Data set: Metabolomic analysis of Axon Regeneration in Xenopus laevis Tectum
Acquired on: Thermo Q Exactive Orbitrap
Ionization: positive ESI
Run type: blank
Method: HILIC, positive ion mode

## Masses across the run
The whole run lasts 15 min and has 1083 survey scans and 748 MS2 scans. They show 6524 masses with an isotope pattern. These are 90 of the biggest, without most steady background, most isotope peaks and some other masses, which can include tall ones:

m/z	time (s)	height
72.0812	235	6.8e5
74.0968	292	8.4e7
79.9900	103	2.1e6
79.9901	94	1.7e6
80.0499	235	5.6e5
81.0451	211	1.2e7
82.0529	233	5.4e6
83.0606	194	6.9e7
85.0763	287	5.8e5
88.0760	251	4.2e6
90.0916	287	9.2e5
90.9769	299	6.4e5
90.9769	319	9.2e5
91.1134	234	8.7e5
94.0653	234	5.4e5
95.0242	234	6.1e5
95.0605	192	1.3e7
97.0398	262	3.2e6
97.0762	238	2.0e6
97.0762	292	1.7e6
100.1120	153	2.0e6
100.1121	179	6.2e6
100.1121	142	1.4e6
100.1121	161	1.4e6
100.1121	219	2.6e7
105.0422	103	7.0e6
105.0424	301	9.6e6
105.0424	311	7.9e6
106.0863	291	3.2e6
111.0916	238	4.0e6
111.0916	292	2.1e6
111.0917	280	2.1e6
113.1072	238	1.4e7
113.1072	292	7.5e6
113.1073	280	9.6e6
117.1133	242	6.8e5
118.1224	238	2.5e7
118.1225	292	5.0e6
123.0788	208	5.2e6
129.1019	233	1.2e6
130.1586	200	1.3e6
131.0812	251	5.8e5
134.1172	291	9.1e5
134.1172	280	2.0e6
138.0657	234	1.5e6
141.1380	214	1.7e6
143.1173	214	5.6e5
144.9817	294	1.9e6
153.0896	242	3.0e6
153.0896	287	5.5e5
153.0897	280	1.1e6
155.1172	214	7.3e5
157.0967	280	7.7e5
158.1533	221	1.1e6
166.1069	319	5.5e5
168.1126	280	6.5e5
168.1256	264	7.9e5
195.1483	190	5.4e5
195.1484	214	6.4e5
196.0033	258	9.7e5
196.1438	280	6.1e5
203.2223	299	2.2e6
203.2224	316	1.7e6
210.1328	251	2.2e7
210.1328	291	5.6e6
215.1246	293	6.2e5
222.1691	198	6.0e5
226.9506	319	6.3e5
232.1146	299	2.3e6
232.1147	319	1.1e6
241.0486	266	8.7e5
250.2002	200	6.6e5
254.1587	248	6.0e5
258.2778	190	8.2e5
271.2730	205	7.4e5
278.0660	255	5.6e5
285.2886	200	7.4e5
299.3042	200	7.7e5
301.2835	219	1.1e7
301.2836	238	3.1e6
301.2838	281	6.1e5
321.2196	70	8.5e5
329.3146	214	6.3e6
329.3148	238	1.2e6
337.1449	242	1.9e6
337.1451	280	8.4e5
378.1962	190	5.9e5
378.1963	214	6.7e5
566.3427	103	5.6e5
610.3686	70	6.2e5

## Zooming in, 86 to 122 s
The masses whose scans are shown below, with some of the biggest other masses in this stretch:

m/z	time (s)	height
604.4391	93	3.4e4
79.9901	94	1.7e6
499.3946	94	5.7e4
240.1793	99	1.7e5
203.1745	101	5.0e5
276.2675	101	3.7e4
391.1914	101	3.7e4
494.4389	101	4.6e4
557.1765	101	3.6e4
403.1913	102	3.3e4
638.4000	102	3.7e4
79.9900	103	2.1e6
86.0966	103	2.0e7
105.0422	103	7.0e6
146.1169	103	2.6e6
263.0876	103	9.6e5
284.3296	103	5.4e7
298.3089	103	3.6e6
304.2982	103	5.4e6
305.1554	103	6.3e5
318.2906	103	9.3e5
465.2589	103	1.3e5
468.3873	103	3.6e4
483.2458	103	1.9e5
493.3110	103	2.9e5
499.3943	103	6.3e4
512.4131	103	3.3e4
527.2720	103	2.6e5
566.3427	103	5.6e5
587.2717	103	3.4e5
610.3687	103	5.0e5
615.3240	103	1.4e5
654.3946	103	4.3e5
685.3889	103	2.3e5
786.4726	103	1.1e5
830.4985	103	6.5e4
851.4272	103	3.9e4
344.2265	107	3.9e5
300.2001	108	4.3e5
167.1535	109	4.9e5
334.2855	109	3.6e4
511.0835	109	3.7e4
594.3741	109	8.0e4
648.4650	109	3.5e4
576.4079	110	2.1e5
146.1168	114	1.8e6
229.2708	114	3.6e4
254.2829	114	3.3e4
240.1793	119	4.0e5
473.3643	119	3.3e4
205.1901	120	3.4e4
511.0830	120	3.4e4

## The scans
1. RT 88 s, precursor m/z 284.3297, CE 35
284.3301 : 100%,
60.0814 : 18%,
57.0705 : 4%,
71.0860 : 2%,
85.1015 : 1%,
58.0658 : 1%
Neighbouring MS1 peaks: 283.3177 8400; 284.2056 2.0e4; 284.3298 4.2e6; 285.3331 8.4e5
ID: C19H42N+; most likely C19H42N as [M]+. No structure assigned. Class: Organonitrogen compounds.
Candidates for C19H42N [M]+, with the chance of each:
- cetrimonium, CCCCCCCCCCCCCCCC[N+](C)(C)C: 0.14
- something else: 0.86
Peak assignments:
- 57.0705: C4H9+
- 58.0658: C3H8N+
- 60.0814: C3H10N+
- 71.0860: C5H11+
- 85.1015: C6H13+ loss of C13H29N
- 284.3301: precursor

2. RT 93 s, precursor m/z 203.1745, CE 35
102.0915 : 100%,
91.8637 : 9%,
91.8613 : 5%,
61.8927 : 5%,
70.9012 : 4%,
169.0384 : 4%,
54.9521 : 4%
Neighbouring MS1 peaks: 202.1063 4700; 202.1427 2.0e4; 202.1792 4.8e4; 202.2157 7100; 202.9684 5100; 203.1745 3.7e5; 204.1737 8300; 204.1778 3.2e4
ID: Best ion formula, uncertain: C10H23N2O2+.
Peak assignments:
- 102.0915: C5H12NO+ loss of C5H11NO

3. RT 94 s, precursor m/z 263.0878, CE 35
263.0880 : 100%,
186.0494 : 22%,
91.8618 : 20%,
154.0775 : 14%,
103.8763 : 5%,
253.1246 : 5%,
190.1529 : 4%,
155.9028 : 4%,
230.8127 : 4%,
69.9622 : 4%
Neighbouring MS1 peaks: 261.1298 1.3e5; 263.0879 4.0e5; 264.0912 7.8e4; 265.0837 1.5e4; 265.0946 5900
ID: Best ion formula, uncertain: C18H15S+. A better scan would help confirm this.

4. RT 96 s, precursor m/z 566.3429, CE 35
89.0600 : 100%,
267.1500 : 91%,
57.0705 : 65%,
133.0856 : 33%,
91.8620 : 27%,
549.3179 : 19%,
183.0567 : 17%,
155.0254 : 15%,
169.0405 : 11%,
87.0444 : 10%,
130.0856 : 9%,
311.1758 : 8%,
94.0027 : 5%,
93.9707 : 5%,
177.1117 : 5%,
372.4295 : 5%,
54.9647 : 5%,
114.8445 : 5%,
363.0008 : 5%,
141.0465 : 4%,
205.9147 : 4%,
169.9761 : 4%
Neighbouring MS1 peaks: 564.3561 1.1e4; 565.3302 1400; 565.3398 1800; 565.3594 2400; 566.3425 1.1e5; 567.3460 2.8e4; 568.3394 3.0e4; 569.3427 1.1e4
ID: Precursor loses NH3 to 549.3179. Formula: undetermined. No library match.

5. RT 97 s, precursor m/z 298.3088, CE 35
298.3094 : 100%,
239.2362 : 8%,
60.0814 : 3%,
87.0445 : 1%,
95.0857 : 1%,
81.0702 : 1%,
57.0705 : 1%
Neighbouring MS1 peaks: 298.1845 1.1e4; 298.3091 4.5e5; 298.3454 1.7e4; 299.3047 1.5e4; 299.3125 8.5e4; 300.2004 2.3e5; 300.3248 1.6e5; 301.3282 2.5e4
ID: C19H40NO+; most likely C19H40NO as [M]+. No structure assigned.
Candidates for C19H40NO [M]+, with the chance of each:
- trimethyl(5-oxohexadecyl)azanium, CCCCCCCCCCCC(=O)CCCC[N+](C)(C)C: 0.13
- CCCCCCCCCCCCC(=O)CCC[N+](C)(C)C (in silico): 0.06
- something else: 0.81
Peak assignments:
- 57.0705: C4H9+
- 60.0814: C3H10N+
- 81.0702: C6H9+
- 95.0857: C7H11+
- 239.2362: C16H31O+ loss of C3H9N
- 298.3094: precursor

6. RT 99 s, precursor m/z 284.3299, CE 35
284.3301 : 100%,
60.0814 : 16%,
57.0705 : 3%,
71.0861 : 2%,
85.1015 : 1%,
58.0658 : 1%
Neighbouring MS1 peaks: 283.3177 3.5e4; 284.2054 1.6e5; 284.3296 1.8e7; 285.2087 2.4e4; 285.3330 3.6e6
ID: C19H42N+; most likely C19H42N as [M]+. No structure assigned. Class: Organonitrogen compounds.
Candidates for C19H42N [M]+, with the chance of each:
- cetrimonium, CCCCCCCCCCCCCCCC[N+](C)(C)C: 0.14
- something else: 0.86
Peak assignments:
- 57.0705: C4H9+
- 58.0658: C3H8N+
- 60.0814: C3H10N+
- 71.0861: C5H11+
- 85.1015: C6H13+ loss of C13H29N
- 284.3301: precursor

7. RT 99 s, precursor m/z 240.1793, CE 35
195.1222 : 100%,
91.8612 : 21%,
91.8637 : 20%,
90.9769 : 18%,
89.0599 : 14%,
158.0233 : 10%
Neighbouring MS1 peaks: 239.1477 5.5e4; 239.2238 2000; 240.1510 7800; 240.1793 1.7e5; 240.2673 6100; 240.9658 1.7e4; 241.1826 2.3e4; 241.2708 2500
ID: Precursor loses C2H7N to 195.1222. Formula: undetermined. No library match.

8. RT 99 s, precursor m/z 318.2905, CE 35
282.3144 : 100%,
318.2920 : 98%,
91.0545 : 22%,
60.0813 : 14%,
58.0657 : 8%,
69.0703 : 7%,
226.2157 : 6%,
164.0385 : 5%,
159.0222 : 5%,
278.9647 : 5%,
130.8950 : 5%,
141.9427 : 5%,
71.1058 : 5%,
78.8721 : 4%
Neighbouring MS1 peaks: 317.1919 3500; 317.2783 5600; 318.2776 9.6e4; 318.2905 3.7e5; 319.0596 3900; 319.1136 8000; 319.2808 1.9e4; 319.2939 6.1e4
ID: Precursor loses HCl to 282.3144. Formula: undetermined. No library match.

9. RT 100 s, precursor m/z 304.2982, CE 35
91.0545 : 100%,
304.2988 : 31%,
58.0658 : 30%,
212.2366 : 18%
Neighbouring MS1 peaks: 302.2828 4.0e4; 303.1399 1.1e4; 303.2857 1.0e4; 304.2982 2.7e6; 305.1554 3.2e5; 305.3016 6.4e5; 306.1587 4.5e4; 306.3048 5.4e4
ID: Benzododecinium, CCCCCCCCCCCC[N+](C)(C)Cc1ccccc1 or a close isomer (C21H38N, [M]+). Class: Benzene and substituted derivatives.
Peak assignments:
- 58.0658: C3H8N+
- 91.0545: C7H7+
- 212.2366: C14H30N+ loss of C7H8
- 304.2988: precursor

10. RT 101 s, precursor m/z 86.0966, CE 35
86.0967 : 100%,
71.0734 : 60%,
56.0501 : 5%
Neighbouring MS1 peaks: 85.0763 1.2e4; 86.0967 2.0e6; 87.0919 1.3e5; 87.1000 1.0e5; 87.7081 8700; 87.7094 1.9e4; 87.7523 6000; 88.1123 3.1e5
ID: Best ion formula, uncertain: C5H12N+.
Candidates, with the chance of each:
- n,n,n-trimethylethenaminium, C=C[N+](C)(C)C as [M]+: 0.17
- diethyl(methanidylidene)azanium, [CH-]=[N+](CC)CC as [M+H]+: 0.07
- N-ethenyl-N-methylethanamine, C=CN(C)CC as [M+H]+: 0.03
- something else: 0.73
Peak assignments:
- 56.0501: C3H6N+ loss of C2H6
- 86.0967: precursor

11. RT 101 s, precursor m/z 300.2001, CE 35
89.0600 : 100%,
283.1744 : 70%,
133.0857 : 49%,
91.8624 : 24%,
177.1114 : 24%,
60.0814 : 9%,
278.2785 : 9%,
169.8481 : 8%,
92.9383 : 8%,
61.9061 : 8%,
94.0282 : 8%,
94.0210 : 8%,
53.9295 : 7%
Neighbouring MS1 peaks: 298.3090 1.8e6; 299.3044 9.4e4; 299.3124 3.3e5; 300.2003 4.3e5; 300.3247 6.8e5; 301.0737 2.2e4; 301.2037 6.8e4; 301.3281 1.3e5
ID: Best structure, with high confidence: Hexaethylene glycol, OCCOCCOCCOCCOCCOCCO (C12H26O7, [M+NH4]+). Class: Organooxygen compounds.
Candidates for C12H26O7 [M+NH4]+, with the chance of each:
- Hexaethylene glycol, OCCOCCOCCOCCOCCOCCO: 0.90
- something else: 0.10
Peak assignments:
- 89.0600: C4H9O2+ from *CCOCCO
- 133.0857: C6H13O3+ from *CCOCCOCCO
- 283.1744: C12H27O7+ loss of NH3

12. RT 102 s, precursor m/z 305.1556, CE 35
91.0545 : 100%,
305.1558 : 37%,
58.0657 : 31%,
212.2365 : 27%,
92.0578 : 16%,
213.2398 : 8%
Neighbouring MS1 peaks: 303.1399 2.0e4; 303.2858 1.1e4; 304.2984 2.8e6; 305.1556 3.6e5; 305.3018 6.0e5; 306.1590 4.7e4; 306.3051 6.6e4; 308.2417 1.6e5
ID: [M+Na]+ of C12H26O7, probably Hexaethylene glycol, OCCOCCOCCOCCOCCOCCO. Another ion of the same compound would help confirm this. The spectrum may be mixed.
Peak assignments:
- 91.0545: C7H7+
- 305.1558: precursor

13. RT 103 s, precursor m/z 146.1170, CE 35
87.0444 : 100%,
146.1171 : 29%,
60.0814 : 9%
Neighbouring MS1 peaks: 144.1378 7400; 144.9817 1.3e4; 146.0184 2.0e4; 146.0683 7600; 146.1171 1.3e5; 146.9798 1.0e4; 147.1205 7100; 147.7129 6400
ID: Tentatively Acetylcholine, CC(=O)OCC[N+](C)(C)C (C7H16NO2, [M]+).
Candidates for C7H16NO2 [M]+, with the chance of each:
- Acetylcholine, CC(=O)OCC[N+](C)(C)C: 0.67
- something else: 0.33
Peak assignments:
- 60.0814: C3H10N+ loss of C4H6O2
- 87.0444: C4H7O2+ loss of C3H9N
- 146.1171: precursor

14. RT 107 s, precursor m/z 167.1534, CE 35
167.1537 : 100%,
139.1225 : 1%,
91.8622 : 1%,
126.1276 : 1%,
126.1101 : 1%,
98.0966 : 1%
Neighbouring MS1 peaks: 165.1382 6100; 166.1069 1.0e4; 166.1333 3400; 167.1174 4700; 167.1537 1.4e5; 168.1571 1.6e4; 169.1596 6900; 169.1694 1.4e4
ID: Best ion formula, uncertain: C10H19N2+.
Peak assignments:
- 98.0966: C6H12N+ loss of C4H7N
- 126.1276: C8H16N+ loss of C2H3N
- 139.1225: C8H15N2+ loss of C2H4
- 167.1537: precursor

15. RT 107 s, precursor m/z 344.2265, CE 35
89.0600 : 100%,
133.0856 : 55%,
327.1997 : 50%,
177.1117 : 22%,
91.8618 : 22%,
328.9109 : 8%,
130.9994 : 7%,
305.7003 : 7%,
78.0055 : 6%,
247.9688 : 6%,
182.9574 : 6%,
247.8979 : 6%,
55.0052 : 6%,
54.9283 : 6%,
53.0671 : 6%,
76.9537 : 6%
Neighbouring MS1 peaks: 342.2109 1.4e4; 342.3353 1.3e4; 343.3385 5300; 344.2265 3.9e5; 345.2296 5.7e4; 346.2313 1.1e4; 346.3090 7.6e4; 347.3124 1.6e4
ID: Best structure, with high confidence: heptaethylene glycol, OCCOCCOCCOCCOCCOCCOCCO (C14H30O8, [M+NH4]+).
Candidates for C14H30O8 [M+NH4]+, with the chance of each:
- heptaethylene glycol, OCCOCCOCCOCCOCCOCCOCCO: 0.92
- something else: 0.08
Peak assignments:
- 89.0600: C4H9O2+ from *CCOCCO
- 133.0856: C6H13O3+ from *CCOCCOCCO
- 177.1117: C8H17O4+ from *CCOCCOCCOCCO

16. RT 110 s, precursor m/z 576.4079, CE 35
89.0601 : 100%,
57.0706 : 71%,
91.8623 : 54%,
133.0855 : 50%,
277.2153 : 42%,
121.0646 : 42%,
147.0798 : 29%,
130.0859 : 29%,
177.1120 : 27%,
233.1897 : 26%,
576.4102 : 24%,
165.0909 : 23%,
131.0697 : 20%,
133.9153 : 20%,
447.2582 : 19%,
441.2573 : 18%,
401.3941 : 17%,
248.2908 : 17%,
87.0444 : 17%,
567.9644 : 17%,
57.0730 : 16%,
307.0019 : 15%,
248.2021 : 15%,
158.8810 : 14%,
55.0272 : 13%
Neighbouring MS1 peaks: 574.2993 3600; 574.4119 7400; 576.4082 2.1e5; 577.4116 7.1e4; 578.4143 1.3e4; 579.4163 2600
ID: Best ion formula, uncertain: C30H58NO9+. A better scan would help confirm this.
Peak assignments:
- 57.0706: C4H9+
- 87.0444: C4H7O2+
- 89.0601: C4H9O2+
- 121.0646: C8H9O+
- 131.0697: C6H11O3+
- 133.0855: C6H13O3+
- 147.0798: C10H11O+
- 165.0909: C10H13O2+
- 177.1120: C8H17O4+
- 233.1897: C16H25O+
- 277.2153: C18H29O2+
- 447.2582: C22H39O9+ loss of C8H19N
- 576.4102: precursor

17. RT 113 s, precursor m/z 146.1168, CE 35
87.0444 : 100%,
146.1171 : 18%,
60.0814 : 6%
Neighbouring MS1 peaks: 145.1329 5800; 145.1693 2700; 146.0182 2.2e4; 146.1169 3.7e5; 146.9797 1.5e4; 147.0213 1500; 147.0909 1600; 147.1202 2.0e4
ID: Tentatively Acetylcholine, CC(=O)OCC[N+](C)(C)C (C7H16NO2, [M]+). Class: Organonitrogen compounds.
Candidates for C7H16NO2 [M]+, with the chance of each:
- Acetylcholine, CC(=O)OCC[N+](C)(C)C: 0.52
- Deoxycarnitine, C[N+](C)(C)CCCC(=O)O: 0.05
- something else: 0.43
Peak assignments:
- 60.0814: C3H10N+ loss of C4H6O2
- 87.0444: C4H7O2+ loss of C3H9N
- 146.1171: precursor

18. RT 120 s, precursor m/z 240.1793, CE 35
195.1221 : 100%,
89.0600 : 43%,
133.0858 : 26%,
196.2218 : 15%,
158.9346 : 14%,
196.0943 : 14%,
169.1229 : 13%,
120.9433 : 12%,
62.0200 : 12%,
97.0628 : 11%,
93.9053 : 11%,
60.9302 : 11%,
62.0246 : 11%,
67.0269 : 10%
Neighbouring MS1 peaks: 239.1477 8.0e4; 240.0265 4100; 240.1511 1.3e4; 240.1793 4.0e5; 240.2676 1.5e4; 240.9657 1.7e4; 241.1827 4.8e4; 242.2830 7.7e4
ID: Best ion formula, uncertain: C10H26NO5+. This spectrum alone may not be enough to confirm it.
Candidates for C10H22O5 [M+NH4]+, with the chance of each:
- 3,6,9,12-Tetraoxatetradecan-1-ol, CCOCCOCCOCCOCCO: 0.36
- something else: 0.64
Peak assignments:
- 89.0600: C4H9O2+
- 169.1229: C10H17O2+
- 195.1221: C8H19O5+ loss of C2H7N

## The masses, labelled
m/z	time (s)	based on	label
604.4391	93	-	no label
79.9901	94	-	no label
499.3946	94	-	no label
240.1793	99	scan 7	no label
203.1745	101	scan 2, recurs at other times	tentatively C10H23N2O2+ (perhaps background, or a peak's tail)
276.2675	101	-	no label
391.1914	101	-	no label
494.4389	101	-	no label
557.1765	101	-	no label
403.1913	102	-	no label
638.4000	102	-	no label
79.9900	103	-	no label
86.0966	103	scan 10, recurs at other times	tentatively C5H12N+ (perhaps background, or a peak's tail)
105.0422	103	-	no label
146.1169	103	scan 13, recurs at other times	tentatively Acetylcholine, C7H16NO2 [M]+ (perhaps background, or a peak's tail)
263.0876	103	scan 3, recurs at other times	tentatively C18H15S+ (perhaps background, or a peak's tail)
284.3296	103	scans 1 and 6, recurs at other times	probably C19H42N [M]+ (perhaps background, or a peak's tail)
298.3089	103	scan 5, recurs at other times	probably C19H40NO [M]+ (perhaps background, or a peak's tail)
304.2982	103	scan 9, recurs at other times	Benzododecinium or an isomer, C21H38N [M]+, usually a lab contaminant (perhaps background, or a peak's tail)
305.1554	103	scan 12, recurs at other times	likely Hexaethylene glycol, C12H26O7 [M+Na]+ (the spectrum may be mixed), usually a lab contaminant (perhaps background, or a peak's tail)
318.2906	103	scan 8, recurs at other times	no label (perhaps background, or a peak's tail)
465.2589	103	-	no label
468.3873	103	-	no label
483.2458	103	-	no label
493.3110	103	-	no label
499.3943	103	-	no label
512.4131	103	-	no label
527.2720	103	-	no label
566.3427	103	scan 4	no label
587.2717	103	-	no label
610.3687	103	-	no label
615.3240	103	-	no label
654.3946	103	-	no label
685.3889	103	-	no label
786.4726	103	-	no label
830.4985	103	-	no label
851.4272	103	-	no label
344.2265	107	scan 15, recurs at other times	heptaethylene glycol, C14H30O8 [M+NH4]+, usually a lab contaminant (perhaps background, or a peak's tail)
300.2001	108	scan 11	Hexaethylene glycol, C12H26O7 [M+NH4]+, usually a lab contaminant
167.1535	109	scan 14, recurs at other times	tentatively C10H19N2+ (perhaps background, or a peak's tail)
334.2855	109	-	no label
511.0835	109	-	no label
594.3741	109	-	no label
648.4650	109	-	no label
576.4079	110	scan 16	tentatively C30H58NO9+
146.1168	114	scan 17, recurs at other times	tentatively Acetylcholine, C7H16NO2 [M]+ (perhaps background, or a peak's tail)
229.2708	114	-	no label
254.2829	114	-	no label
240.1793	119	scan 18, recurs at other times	tentatively C10H26NO5+ (perhaps background, or a peak's tail)
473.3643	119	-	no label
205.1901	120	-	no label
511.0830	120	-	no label